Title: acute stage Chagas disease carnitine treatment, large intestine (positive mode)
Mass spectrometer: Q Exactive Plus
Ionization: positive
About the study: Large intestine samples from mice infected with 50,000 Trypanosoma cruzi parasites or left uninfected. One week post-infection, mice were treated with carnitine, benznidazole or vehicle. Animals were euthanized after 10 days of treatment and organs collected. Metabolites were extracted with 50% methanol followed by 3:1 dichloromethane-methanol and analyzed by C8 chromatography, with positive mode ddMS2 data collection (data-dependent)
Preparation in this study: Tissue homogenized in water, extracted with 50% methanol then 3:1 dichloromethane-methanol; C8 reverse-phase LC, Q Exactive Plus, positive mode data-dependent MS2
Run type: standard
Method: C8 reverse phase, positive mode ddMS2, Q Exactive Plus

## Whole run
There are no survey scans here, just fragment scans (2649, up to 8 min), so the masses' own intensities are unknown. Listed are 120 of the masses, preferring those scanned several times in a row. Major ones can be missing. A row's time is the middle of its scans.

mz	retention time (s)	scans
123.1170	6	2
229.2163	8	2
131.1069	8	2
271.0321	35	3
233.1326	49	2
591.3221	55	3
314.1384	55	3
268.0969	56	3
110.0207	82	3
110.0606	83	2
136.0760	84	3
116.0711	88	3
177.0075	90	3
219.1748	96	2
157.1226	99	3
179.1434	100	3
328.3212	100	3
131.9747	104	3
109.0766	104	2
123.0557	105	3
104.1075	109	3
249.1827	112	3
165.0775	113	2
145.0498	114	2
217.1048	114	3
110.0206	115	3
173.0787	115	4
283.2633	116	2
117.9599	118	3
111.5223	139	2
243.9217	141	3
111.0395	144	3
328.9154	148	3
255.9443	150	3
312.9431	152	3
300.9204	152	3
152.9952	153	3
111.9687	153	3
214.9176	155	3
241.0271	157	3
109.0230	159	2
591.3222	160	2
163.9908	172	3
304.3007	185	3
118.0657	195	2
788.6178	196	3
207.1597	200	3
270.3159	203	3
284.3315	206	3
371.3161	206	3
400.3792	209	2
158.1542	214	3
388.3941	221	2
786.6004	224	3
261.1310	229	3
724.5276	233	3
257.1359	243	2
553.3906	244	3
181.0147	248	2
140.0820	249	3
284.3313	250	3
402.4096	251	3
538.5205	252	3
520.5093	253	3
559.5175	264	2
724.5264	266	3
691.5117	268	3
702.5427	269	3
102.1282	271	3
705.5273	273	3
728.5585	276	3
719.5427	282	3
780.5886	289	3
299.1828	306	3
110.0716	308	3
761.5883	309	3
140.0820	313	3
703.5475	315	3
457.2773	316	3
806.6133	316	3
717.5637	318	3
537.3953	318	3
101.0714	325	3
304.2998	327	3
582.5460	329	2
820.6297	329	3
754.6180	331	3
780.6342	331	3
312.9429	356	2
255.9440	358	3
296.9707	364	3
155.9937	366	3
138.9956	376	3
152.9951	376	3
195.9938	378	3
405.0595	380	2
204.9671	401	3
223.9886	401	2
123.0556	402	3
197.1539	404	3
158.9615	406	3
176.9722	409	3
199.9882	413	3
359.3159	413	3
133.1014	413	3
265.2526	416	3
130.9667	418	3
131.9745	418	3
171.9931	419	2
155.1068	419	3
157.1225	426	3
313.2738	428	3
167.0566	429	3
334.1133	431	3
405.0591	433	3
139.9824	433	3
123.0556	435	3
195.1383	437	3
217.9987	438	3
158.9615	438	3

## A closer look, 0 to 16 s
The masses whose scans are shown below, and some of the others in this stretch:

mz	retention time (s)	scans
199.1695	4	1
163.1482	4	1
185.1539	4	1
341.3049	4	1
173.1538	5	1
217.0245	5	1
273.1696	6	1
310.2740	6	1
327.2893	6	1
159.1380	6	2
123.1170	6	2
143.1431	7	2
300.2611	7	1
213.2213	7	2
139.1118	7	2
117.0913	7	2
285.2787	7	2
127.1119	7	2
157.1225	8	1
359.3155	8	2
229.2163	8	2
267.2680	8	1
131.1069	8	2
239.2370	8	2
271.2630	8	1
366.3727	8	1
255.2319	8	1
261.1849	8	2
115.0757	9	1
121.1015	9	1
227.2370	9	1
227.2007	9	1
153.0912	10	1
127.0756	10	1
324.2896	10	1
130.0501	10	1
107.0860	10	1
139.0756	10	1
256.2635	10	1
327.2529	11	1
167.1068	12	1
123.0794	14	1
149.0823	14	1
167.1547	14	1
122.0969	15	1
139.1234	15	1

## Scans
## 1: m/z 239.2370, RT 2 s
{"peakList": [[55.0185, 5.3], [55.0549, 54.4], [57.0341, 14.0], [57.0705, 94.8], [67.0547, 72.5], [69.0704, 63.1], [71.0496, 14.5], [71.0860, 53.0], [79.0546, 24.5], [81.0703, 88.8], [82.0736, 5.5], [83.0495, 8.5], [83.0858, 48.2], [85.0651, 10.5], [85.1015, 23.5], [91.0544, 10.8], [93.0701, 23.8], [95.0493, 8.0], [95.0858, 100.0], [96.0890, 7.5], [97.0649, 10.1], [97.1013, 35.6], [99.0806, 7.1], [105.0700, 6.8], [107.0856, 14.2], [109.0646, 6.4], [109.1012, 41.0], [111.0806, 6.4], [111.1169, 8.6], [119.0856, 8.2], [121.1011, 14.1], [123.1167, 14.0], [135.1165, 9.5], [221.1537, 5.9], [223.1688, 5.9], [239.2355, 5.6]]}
The ion is C16H31O+. (p = 1.00).
Peaks: 239.2355 C16H31O+ (precursor) | 123.1167 C9H15+ | 121.1011 C9H13+ | 111.1169 C8H15+ | 111.0806 C7H11O+ | 109.1012 C8H13+ | 107.0856 C8H11+ | 99.0806 C6H11O+ | 97.1013 C7H13+ | 97.0649 C6H9O+ | 95.0858 C7H11+ | 93.0701 C7H9+ | 85.1015 C6H13+ | 85.0651 C5H9O+ | 83.0858 C6H11+ | 83.0495 C5H7O+ | 81.0703 C6H9+ | 79.0546 C6H7+ | 71.0860 C5H11+ | 71.0496 C4H7O+ | 69.0704 C5H9+ | 67.0547 C5H7+ | 57.0705 C4H9+ | 57.0341 C3H5O+ | 55.0549 C4H7+ | 55.0185 C3H3O+

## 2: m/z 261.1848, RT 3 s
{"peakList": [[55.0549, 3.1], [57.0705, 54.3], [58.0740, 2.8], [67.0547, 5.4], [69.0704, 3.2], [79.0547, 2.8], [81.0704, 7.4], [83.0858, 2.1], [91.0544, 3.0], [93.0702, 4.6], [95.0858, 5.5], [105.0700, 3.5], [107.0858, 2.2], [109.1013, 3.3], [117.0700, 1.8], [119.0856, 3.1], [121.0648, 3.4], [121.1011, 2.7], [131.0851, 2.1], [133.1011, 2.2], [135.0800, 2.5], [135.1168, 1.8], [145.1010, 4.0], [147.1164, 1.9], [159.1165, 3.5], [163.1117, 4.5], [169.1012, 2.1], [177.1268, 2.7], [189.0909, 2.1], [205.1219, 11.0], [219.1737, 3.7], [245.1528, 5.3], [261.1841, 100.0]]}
Likely formula C17H24O2 ([M+H]+, ion C17H25O2+). (p = 0.89).
Peaks: 261.1841 C17H25O2+ (precursor) | 219.1737 C15H23O+ (loss of C2H2O) | 205.1219 C13H17O2+ (loss of C4H8) | 177.1268 C12H17O+ (loss of C5H8O) | 163.1117 C11H15O+ (loss of C6H10O) | 159.1165 C12H15+ | 145.1010 C11H13+ | 135.0800 C9H11O+ | 133.1011 C10H13+ | 121.1011 C9H13+ | 121.0648 C8H9O+ | 119.0856 C9H11+ | 109.1013 C8H13+ | 107.0858 C8H11+ | 105.0700 C8H9+ | 95.0858 C7H11+ | 93.0702 C7H9+ | 91.0544 C7H7+ | 81.0704 C6H9+ | 79.0547 C6H7+ | 69.0704 C5H9+ | 67.0547 C5H7+ | 57.0705 C4H9+ | 55.0549 C4H7+

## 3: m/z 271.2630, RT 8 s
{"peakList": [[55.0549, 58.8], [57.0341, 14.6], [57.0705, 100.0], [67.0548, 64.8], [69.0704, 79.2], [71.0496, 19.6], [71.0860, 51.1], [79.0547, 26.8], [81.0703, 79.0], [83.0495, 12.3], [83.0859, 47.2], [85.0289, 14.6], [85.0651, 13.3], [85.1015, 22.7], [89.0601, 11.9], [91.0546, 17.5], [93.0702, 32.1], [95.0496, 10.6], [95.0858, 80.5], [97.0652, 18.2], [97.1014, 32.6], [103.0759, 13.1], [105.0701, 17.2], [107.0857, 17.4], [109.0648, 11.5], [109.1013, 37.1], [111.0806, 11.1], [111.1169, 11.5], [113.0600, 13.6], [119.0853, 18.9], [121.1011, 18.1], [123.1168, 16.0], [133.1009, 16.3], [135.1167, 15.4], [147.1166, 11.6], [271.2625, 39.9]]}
Likely formula C17H34O2 ([M+H]+, ion C17H35O2+). (p = 0.91). Class: Fatty Acyls.
Ranked candidates for C17H34O2 [M+H]+: 18% Methyl hexadecanoate, CCCCCCCCCCCCCCCC(=O)OC | 82% something else
Peaks: 271.2625 C17H35O2+ (precursor) | 135.1167 C10H15+ | 123.1168 C9H15+ | 121.1011 C9H13+ | 111.1169 C8H15+ | 111.0806 C7H11O+ | 109.1013 C8H13+ | 107.0857 C8H11+ | 103.0759 C5H11O2+ | 97.1014 C7H13+ | 97.0652 C6H9O+ | 95.0858 C7H11+ | 93.0702 C7H9+ | 85.1015 C6H13+ | 85.0651 C5H9O+ | 83.0859 C6H11+ | 83.0495 C5H7O+ | 81.0703 C6H9+ | 79.0547 C6H7+ | 71.0860 C5H11+ | 71.0496 C4H7O+ | 69.0704 C5H9+ | 67.0548 C5H7+ | 57.0705 C4H9+ | 57.0341 C3H5O+ | 55.0549 C4H7+

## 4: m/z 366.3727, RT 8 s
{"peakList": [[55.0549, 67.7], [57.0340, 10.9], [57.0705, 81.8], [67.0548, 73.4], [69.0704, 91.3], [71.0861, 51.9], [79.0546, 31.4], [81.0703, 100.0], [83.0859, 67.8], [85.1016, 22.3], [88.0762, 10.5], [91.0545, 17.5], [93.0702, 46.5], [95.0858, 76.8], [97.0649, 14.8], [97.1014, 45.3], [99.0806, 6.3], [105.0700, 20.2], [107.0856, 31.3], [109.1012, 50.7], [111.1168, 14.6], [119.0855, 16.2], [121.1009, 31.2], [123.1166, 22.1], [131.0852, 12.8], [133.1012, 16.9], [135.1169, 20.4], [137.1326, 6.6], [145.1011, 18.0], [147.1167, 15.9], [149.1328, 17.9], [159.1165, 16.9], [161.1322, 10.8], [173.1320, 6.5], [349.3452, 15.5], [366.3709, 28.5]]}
Formula C24H47NO ([M+H]+), rings plus double bonds: 2. No structure assigned.
Peaks: 366.3709 C24H48NO+ (precursor) | 161.1322 C12H17+ | 149.1328 C11H17+ | 147.1167 C11H15+ | 137.1326 C10H17+ | 135.1169 C10H15+ | 133.1012 C10H13+ | 123.1166 C9H15+ | 121.1009 C9H13+ | 119.0855 C9H11+ | 111.1168 C8H15+ | 109.1012 C8H13+ | 107.0856 C8H11+ | 105.0700 C8H9+ | 99.0806 C6H11O+ | 97.1014 C7H13+ | 97.0649 C6H9O+ | 95.0858 C7H11+ | 93.0702 C7H9+ | 91.0545 C7H7+ | 88.0762 C4H10NO+ | 85.1016 C6H13+ | 83.0859 C6H11+ | 81.0703 C6H9+ | 79.0546 C6H7+ | 71.0861 C5H11+ | 69.0704 C5H9+ | 67.0548 C5H7+ | 57.0705 C4H9+ | 57.0340 C3H5O+ | 55.0549 C4H7+

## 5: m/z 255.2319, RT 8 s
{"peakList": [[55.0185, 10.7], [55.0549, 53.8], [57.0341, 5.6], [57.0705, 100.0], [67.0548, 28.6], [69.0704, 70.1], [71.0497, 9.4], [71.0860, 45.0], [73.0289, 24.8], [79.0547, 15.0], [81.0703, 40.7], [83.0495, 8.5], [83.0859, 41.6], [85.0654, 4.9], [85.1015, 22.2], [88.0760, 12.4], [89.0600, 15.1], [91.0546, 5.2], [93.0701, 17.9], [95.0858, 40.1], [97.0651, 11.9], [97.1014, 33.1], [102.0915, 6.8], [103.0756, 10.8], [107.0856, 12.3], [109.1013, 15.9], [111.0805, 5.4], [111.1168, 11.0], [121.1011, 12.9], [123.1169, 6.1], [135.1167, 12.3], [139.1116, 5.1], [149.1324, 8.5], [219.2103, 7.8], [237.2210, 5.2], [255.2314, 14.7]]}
The ion is C16H31O2+. (p = 1.00). Class: Fatty Acyls.
Peaks: 255.2314 C16H31O2+ (precursor) | 237.2210 C16H29O+ (loss of H2O) | 219.2103 C16H27+ (loss of 2 H2O) | 139.1116 C9H15O+ | 135.1167 C10H15+ | 123.1169 C9H15+ | 121.1011 C9H13+ | 111.1168 C8H15+ | 111.0805 C7H11O+ | 109.1013 C8H13+ | 107.0856 C8H11+ | 103.0756 C5H11O2+ | 97.1014 C7H13+ | 97.0651 C6H9O+ | 95.0858 C7H11+ | 93.0701 C7H9+ | 91.0546 C7H7+ | 85.1015 C6H13+ | 85.0654 C5H9O+ | 83.0859 C6H11+ | 83.0495 C5H7O+ | 81.0703 C6H9+ | 79.0547 C6H7+ | 73.0289 C3H5O2+ | 71.0860 C5H11+ | 71.0497 C4H7O+ | 69.0704 C5H9+ | 67.0548 C5H7+ | 57.0705 C4H9+ | 57.0341 C3H5O+ | 55.0549 C4H7+ | 55.0185 C3H3O+

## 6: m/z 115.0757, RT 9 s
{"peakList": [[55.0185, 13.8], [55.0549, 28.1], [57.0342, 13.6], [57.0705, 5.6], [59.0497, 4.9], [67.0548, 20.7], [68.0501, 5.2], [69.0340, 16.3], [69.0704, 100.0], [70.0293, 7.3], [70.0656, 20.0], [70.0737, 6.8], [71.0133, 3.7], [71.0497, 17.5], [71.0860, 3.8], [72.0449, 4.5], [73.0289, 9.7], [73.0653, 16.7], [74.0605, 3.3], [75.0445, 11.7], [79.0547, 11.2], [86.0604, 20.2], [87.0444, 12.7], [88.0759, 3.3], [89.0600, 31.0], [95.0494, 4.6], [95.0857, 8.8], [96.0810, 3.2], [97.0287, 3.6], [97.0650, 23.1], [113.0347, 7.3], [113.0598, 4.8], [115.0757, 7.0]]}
C6H11O2+ fits the precursor's mass; [M+H]+ of C6H10O2. Structure not assigned.
Peaks: 115.0757 C6H11O2+ (precursor) | 97.0650 C6H9O+ (loss of H2O) | 89.0600 C4H9O2+ (loss of C2H2) | 87.0444 C4H7O2+ (loss of C2H4) | 79.0547 C6H7+ (loss of 2 H2O) | 75.0445 C3H7O2+ (loss of C3H4) | 73.0653 C4H9O+ (loss of C2H2O) | 73.0289 C3H5O2+ (loss of C3H6) | 71.0497 C4H7O+ (loss of C2H4O) | 69.0704 C5H9+ (loss of CH2O2) | 69.0340 C4H5O+ (loss of C2H6O) | 67.0548 C5H7+ (loss of CH4O2) | 59.0497 C3H7O+ (loss of C3H4O) | 57.0705 C4H9+ (loss of C2H2O2) | 57.0342 C3H5O+ (loss of C3H6O) | 55.0549 C4H7+ (loss of C2H4O2) | 55.0185 C3H3O+ (loss of C3H8O)

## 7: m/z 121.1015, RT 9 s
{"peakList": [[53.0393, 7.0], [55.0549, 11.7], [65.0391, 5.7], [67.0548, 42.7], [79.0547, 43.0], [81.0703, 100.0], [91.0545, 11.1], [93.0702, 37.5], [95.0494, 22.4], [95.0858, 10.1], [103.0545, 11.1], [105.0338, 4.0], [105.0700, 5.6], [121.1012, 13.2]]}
The ion is C9H13+. (p = 1.00).
Peaks: 121.1012 C9H13+ (precursor) | 105.0700 C8H9+ (loss of CH4) | 95.0858 C7H11+ (loss of C2H2) | 93.0702 C7H9+ (loss of C2H4) | 91.0545 C7H7+ (loss of C2H6) | 81.0703 C6H9+ (loss of C3H4) | 79.0547 C6H7+ (loss of C3H6) | 67.0548 C5H7+ (loss of C4H6) | 65.0391 C5H5+ (loss of C4H8) | 55.0549 C4H7+ (loss of C5H6) | 53.0393 C4H5+ (loss of C5H8)

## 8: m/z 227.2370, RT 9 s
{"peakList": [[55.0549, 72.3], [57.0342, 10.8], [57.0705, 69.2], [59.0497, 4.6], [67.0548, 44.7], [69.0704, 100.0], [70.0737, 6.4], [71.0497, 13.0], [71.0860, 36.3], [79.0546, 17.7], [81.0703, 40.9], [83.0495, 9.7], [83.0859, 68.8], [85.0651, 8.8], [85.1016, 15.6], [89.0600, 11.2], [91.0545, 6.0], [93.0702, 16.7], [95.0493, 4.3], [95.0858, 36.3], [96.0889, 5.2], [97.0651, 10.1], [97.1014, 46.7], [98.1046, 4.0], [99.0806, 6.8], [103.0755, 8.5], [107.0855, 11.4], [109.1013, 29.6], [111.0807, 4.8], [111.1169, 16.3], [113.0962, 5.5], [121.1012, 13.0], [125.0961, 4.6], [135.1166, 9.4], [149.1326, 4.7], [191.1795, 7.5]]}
Likely formula C15H30O ([M+H]+, ion C15H31O+). (p = 0.95).
Peaks: 113.0962 C7H13O+ | 111.1169 C8H15+ | 109.1013 C8H13+ | 99.0806 C6H11O+ | 97.1014 C7H13+ | 95.0858 C7H11+ | 85.1016 C6H13+ | 85.0651 C5H9O+ | 83.0859 C6H11+ | 81.0703 C6H9+ | 71.0860 C5H11+ | 71.0497 C4H7O+ | 69.0704 C5H9+ | 67.0548 C5H7+ | 59.0497 C3H7O+ | 57.0705 C4H9+ | 57.0342 C3H5O+ | 55.0549 C4H7+

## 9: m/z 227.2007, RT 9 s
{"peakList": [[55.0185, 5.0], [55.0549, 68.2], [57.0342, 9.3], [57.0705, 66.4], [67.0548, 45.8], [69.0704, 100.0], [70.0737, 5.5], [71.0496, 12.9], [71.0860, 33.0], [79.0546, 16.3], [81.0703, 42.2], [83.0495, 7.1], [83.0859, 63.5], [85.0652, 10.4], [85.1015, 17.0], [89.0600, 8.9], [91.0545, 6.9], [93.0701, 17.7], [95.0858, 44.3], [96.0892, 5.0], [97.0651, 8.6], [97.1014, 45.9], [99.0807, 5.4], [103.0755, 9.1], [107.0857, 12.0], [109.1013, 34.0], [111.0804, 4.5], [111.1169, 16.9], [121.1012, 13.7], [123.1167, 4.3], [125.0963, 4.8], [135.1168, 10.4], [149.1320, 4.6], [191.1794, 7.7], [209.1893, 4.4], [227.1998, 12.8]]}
The ion is C14H27O2+. (p = 1.00).
Peaks: 227.1998 C14H27O2+ (precursor) | 191.1794 C14H23+ (loss of 2 H2O) | 149.1320 C11H17+ | 125.0963 C8H13O+ | 123.1167 C9H15+ | 121.1012 C9H13+ | 111.1169 C8H15+ | 111.0804 C7H11O+ | 109.1013 C8H13+ | 107.0857 C8H11+ | 103.0755 C5H11O2+ | 99.0807 C6H11O+ | 97.1014 C7H13+ | 97.0651 C6H9O+ | 95.0858 C7H11+ | 93.0701 C7H9+ | 91.0545 C7H7+ | 85.1015 C6H13+ | 85.0652 C5H9O+ | 83.0859 C6H11+ | 83.0495 C5H7O+ | 81.0703 C6H9+ | 79.0546 C6H7+ | 71.0860 C5H11+ | 71.0496 C4H7O+ | 69.0704 C5H9+ | 67.0548 C5H7+ | 57.0705 C4H9+ | 57.0342 C3H5O+ | 55.0549 C4H7+ | 55.0185 C3H3O+

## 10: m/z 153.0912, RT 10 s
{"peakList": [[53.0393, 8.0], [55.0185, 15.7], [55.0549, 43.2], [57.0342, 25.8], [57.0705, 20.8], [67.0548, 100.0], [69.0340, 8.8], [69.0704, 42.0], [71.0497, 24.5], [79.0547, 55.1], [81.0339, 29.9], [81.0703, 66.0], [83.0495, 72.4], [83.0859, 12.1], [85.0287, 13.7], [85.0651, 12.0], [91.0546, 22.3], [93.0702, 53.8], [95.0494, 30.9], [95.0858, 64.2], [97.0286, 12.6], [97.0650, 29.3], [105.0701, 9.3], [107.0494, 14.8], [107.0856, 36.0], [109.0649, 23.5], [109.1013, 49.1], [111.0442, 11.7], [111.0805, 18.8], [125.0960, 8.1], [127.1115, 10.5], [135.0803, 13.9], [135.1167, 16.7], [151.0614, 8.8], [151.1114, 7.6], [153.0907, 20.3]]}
The ion is C9H13O2+. (p = 1.00).
Peaks: 153.0907 C9H13O2+ (precursor) | 135.0803 C9H11O+ (loss of H2O) | 125.0960 C8H13O+ (loss of CO) | 111.0805 C7H11O+ (loss of C2H2O) | 111.0442 C6H7O2+ (loss of C3H6) | 109.1013 C8H13+ (loss of CO2) | 109.0649 C7H9O+ (loss of C2H4O) | 107.0856 C8H11+ (loss of CH2O2) | 107.0494 C7H7O+ (loss of C2H6O) | 105.0701 C8H9+ (loss of CH4O2) | 97.0650 C6H9O+ (loss of C3H4O) | 97.0286 C5H5O2+ (loss of C4H8) | 95.0858 C7H11+ (loss of C2H2O2) | 95.0494 C6H7O+ (loss of C3H6O) | 93.0702 C7H9+ (loss of C2H4O2) | 91.0546 C7H7+ (loss of C2H6O2) | 85.0651 C5H9O+ (loss of C4H4O) | 85.0287 C4H5O2+ (loss of C5H8) | 83.0859 C6H11+ (loss of C3H2O2) | 83.0495 C5H7O+ (loss of C4H6O) | 81.0703 C6H9+ (loss of C3H4O2) | 81.0339 C5H5O+ (loss of C4H8O) | 79.0547 C6H7+ (loss of C3H6O2) | 71.0497 C4H7O+ (loss of C5H6O) | 69.0704 C5H9+ (loss of C4H4O2) | 69.0340 C4H5O+ (loss of C5H8O) | 67.0548 C5H7+ (loss of C4H6O2) | 57.0705 C4H9+ (loss of C5H4O2) | 57.0342 C3H5O+ (loss of C6H8O) | 55.0549 C4H7+ (loss of C5H6O2) | 55.0185 C3H3O+ (loss of C6H10O) | 53.0393 C4H5+

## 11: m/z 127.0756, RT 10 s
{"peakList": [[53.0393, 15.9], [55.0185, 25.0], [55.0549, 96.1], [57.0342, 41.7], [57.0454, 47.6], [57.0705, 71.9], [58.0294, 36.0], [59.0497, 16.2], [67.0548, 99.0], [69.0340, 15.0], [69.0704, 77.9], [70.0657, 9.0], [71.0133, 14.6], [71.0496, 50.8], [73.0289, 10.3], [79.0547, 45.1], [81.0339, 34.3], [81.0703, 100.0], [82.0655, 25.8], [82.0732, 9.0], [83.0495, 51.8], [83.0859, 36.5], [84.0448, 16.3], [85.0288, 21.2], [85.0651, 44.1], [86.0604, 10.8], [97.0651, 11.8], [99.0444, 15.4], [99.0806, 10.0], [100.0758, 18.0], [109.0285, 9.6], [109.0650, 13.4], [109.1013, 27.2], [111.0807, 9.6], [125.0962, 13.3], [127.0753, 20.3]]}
The ion is C7H11O2+. (p = 1.00).
Peaks: 127.0753 C7H11O2+ (precursor) | 109.0650 C7H9O+ (loss of H2O) | 99.0806 C6H11O+ (loss of CO) | 99.0444 C5H7O2+ (loss of C2H4) | 97.0651 C6H9O+ (loss of CH2O) | 85.0651 C5H9O+ (loss of C2H2O) | 85.0288 C4H5O2+ (loss of C3H6) | 83.0859 C6H11+ (loss of CO2) | 83.0495 C5H7O+ (loss of C2H4O) | 81.0703 C6H9+ (loss of CH2O2) | 81.0339 C5H5O+ (loss of C2H6O) | 79.0547 C6H7+ (loss of CH4O2) | 73.0289 C3H5O2+ (loss of C4H6) | 71.0496 C4H7O+ (loss of C3H4O) | 71.0133 C3H3O2+ (loss of C4H8) | 69.0704 C5H9+ (loss of C2H2O2) | 69.0340 C4H5O+ (loss of C3H6O) | 67.0548 C5H7+ (loss of C2H4O2) | 59.0497 C3H7O+ (loss of C4H4O) | 57.0705 C4H9+ (loss of C3H2O2) | 57.0342 C3H5O+ (loss of C4H6O) | 55.0549 C4H7+ (loss of C3H4O2) | 55.0185 C3H3O+ (loss of C4H8O) | 53.0393 C4H5+ (loss of C3H6O2)

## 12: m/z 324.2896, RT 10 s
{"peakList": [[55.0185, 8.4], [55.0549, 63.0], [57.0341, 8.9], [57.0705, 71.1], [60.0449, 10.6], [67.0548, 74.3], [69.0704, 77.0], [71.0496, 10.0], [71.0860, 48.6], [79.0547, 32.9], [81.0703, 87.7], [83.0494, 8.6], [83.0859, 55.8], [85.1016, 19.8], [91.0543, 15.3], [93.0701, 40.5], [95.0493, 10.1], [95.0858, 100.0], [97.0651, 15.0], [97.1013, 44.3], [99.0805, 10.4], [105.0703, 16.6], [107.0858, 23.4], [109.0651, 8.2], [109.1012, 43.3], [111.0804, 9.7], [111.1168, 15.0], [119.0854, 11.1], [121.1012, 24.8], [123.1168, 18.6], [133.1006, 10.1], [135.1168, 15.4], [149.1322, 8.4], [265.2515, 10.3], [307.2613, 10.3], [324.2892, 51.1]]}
The ion is C20H38NO2+. (p = 1.00).
Peaks: 324.2892 C20H38NO2+ (precursor) | 149.1322 C11H17+ | 135.1168 C10H15+ | 133.1006 C10H13+ | 123.1168 C9H15+ | 121.1012 C9H13+ | 119.0854 C9H11+ | 111.1168 C8H15+ | 111.0804 C7H11O+ | 109.1012 C8H13+ | 109.0651 C7H9O+ | 107.0858 C8H11+ | 105.0703 C8H9+ | 99.0805 C6H11O+ | 97.1013 C7H13+ | 97.0651 C6H9O+ | 95.0858 C7H11+ | 95.0493 C6H7O+ | 93.0701 C7H9+ | 91.0543 C7H7+ | 85.1016 C6H13+ | 83.0859 C6H11+ | 83.0494 C5H7O+ | 81.0703 C6H9+ | 79.0547 C6H7+ | 71.0860 C5H11+ | 71.0496 C4H7O+ | 69.0704 C5H9+ | 67.0548 C5H7+ | 57.0705 C4H9+ | 57.0341 C3H5O+ | 55.0549 C4H7+ | 55.0185 C3H3O+

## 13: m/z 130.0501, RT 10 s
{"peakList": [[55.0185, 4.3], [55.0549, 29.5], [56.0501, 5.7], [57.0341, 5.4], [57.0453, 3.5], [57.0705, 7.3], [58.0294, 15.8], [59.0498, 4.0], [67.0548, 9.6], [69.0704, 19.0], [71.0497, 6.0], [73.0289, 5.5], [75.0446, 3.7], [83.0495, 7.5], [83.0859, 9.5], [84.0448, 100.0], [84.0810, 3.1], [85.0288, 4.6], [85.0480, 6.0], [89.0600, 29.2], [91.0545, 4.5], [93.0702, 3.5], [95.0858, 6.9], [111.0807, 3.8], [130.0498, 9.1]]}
The ion is C5H8NO3+. (p = 1.00).
Peaks: 130.0498 C5H8NO3+ (precursor) | 85.0288 C4H5O2+ (loss of CH3NO) | 84.0448 C4H6NO+ (loss of CH2O2) | 73.0289 C3H5O2+ (loss of C2H3NO) | 71.0497 C4H7O+ (loss of CHNO2) | 59.0498 C3H7O+ (loss of C2HNO2) | 58.0294 C2H4NO+ (loss of C3H4O2) | 57.0341 C3H5O+ (loss of C2H3NO2) | 56.0501 C3H6N+ (loss of C2H2O3) | 55.0549 C4H7+ (loss of CHNO3) | 55.0185 C3H3O+ (loss of C2H5NO2)

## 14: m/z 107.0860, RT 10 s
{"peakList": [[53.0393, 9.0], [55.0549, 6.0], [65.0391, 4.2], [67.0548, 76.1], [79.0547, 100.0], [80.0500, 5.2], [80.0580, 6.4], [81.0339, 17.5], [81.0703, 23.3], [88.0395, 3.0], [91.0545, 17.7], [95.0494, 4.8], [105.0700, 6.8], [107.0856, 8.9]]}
The ion is C8H11+. (p = 0.90).
Peaks: 107.0856 C8H11+ (precursor) | 91.0545 C7H7+ (loss of CH4) | 81.0703 C6H9+ (loss of C2H2) | 79.0547 C6H7+ (loss of C2H4) | 67.0548 C5H7+ (loss of C3H4) | 65.0391 C5H5+ (loss of C3H6) | 55.0549 C4H7+ (loss of C4H4) | 53.0393 C4H5+ (loss of C4H6)

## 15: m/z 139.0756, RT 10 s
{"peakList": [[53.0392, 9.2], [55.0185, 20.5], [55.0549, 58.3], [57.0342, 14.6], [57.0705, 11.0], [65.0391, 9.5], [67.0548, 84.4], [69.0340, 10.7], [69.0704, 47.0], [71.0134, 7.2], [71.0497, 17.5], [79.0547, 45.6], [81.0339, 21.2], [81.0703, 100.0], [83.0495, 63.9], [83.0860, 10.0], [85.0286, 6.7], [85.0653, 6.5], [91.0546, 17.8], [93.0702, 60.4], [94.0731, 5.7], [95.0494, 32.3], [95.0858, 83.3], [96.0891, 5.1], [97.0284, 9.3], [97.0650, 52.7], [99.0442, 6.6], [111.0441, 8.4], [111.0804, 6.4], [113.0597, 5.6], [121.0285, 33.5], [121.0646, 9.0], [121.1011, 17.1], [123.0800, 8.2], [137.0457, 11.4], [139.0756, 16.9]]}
Likely formula C8H10O2 ([M+H]+, ion C8H11O2+). (p = 0.97).
Peaks: 139.0756 C8H11O2+ (precursor) | 121.0646 C8H9O+ (loss of H2O) | 113.0597 C6H9O2+ (loss of C2H2) | 111.0804 C7H11O+ (loss of CO) | 111.0441 C6H7O2+ (loss of C2H4) | 99.0442 C5H7O2+ (loss of C3H4) | 97.0650 C6H9O+ (loss of C2H2O) | 97.0284 C5H5O2+ (loss of C3H6) | 95.0858 C7H11+ (loss of CO2) | 95.0494 C6H7O+ (loss of C2H4O) | 93.0702 C7H9+ (loss of CH2O2) | 91.0546 C7H7+ (loss of CH4O2) | 85.0653 C5H9O+ (loss of C3H2O) | 85.0286 C4H5O2+ (loss of C4H6) | 83.0860 C6H11+ (loss of C2O2) | 83.0495 C5H7O+ (loss of C3H4O) | 81.0703 C6H9+ (loss of C2H2O2) | 81.0339 C5H5O+ (loss of C3H6O) | 79.0547 C6H7+ (loss of C2H4O2) | 71.0497 C4H7O+ (loss of C4H4O) | 71.0134 C3H3O2+ (loss of C5H8) | 69.0704 C5H9+ (loss of C3H2O2) | 69.0340 C4H5O+ (loss of C4H6O) | 67.0548 C5H7+ (loss of C3H4O2) | 65.0391 C5H5+ (loss of C3H6O2) | 57.0705 C4H9+ (loss of C4H2O2) | 57.0342 C3H5O+ (loss of C5H6O) | 55.0549 C4H7+ (loss of C4H4O2) | 55.0185 C3H3O+ (loss of C5H8O) | 53.0392 C4H5+ (loss of C4H6O2)

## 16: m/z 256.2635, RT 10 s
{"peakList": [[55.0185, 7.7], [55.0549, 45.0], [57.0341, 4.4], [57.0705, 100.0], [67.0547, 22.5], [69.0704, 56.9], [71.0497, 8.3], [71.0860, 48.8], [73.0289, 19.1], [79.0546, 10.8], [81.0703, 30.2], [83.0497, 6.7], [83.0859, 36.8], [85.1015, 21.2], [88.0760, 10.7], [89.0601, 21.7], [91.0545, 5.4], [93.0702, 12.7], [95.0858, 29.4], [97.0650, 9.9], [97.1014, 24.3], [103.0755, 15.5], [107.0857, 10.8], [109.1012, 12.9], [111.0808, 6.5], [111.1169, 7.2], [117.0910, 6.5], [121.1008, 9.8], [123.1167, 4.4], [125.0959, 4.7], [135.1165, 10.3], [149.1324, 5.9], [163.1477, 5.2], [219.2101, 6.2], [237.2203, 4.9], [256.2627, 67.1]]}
Likely formula C16H33NO ([M+H]+, ion C16H34NO+). (p = 0.75).
Ranked candidates for C16H33NO [M+H]+: 15% Palmitamide, CCCCCCCCCCCCCCCC(N)=O | 85% something else
Peaks: 256.2627 C16H34NO+ (precursor) | 135.1165 C10H15+ | 125.0959 C8H13O+ | 123.1167 C9H15+ | 121.1008 C9H13+ | 111.1169 C8H15+ | 111.0808 C7H11O+ | 109.1012 C8H13+ | 107.0857 C8H11+ | 97.1014 C7H13+ | 97.0650 C6H9O+ | 95.0858 C7H11+ | 93.0702 C7H9+ | 88.0760 C4H10NO+ | 85.1015 C6H13+ | 83.0859 C6H11+ | 83.0497 C5H7O+ | 81.0703 C6H9+ | 79.0546 C6H7+ | 71.0860 C5H11+ | 71.0497 C4H7O+ | 69.0704 C5H9+ | 67.0547 C5H7+ | 57.0705 C4H9+ | 57.0341 C3H5O+ | 55.0549 C4H7+ | 55.0185 C3H3O+

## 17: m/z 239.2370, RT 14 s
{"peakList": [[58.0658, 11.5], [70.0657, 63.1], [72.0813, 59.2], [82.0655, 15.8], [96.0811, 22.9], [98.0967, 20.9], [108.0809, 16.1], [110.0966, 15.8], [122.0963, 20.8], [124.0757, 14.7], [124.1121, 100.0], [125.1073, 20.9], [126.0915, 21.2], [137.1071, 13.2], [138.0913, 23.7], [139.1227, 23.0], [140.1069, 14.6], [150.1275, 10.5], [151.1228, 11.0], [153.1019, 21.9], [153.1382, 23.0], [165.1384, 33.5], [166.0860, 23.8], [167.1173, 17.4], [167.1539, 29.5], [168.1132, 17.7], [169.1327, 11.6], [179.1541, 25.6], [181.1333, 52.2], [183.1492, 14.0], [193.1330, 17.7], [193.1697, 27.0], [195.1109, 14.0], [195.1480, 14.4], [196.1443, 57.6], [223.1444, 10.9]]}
Small ions: 167.1539 C10H19N2+.

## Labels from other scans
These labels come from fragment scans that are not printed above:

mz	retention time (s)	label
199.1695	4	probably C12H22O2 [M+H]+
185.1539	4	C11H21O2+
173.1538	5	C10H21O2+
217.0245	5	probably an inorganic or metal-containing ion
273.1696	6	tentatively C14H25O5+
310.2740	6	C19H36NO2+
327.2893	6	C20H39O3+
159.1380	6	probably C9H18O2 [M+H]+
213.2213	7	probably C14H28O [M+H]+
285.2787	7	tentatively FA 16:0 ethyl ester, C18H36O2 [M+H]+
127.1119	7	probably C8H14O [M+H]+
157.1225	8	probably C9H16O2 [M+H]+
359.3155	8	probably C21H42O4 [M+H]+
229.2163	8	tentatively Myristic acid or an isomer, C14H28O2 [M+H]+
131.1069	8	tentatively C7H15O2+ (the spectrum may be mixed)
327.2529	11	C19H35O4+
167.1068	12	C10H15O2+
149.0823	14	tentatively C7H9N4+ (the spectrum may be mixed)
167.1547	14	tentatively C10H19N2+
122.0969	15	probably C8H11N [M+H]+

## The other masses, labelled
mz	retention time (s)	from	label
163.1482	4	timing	probably [M+H-2H2O]+ of the molecule that gives 199.1695 (C12H22O2)
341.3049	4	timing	probably [M+H-H2O]+ of the molecule that gives 359.3155 (C21H42O4)
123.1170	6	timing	probably [M+H-2H2O]+ of the molecule that gives 159.1380 (C9H18O2)
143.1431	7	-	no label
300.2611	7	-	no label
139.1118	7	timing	probably [M+H-H2O]+ of the molecule that gives 157.1225 (C9H16O2)
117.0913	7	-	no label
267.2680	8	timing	probably [M+H-H2O]+ of the molecule that gives 285.2787 (tentatively FA 16:0 ethyl ester)
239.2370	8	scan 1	C16H31O+
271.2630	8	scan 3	probably C17H34O2 [M+H]+
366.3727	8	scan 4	probably C24H47NO [M+H]+
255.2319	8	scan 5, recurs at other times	C16H31O2+ (perhaps background, or a peak's tail)
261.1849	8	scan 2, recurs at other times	probably C17H24O2 [M+H]+ (perhaps background, or a peak's tail)
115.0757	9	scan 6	probably C6H10O2 [M+H]+
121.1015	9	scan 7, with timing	probably [M+H-2H2O]+ of the molecule that gives 157.1225 (C9H16O2)
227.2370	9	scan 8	probably C15H30O [M+H]+
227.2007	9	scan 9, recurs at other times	C14H27O2+ (perhaps background, or a peak's tail)
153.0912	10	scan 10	C9H13O2+
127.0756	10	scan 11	C7H11O2+
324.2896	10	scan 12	C20H38NO2+
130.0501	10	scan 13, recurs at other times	C5H8NO3+ (perhaps background, or a peak's tail)
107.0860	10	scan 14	C8H11+
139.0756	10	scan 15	probably C8H10O2 [M+H]+
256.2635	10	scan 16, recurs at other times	probably C16H33NO [M+H]+ (perhaps background, or a peak's tail)
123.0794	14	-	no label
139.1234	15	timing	probably [M+NH4]+ of the molecule that gives 122.0969 (C8H11N)

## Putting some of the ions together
- At 4 s, 2 masses probably come from one molecule, C12H22O2: 199.1695 [M+H]+ and 163.1482 [M+H-2H2O]+.
- At 6 s, 2 masses probably come from one molecule, C9H18O2: 159.1380 [M+H]+ and 123.1170 [M+H-2H2O]+.
- At 7 s, 2 masses probably come from one molecule, tentatively FA 16:0 ethyl ester (C18H36O2): 285.2787 [M+H]+ and 267.2680 [M+H-H2O]+.
- At 8 s, 3 masses probably come from one molecule, C9H16O2: 157.1225 [M+H]+, 139.1118 [M+H-H2O]+ and 121.1015 [M+H-2H2O]+.
- At 8 s, 2 masses probably come from one molecule, C21H42O4: 359.3155 [M+H]+ and 341.3049 [M+H-H2O]+.
- At 15 s, 2 masses probably come from one molecule, C8H11N: 122.0969 [M+H]+ and 139.1234 [M+NH4]+.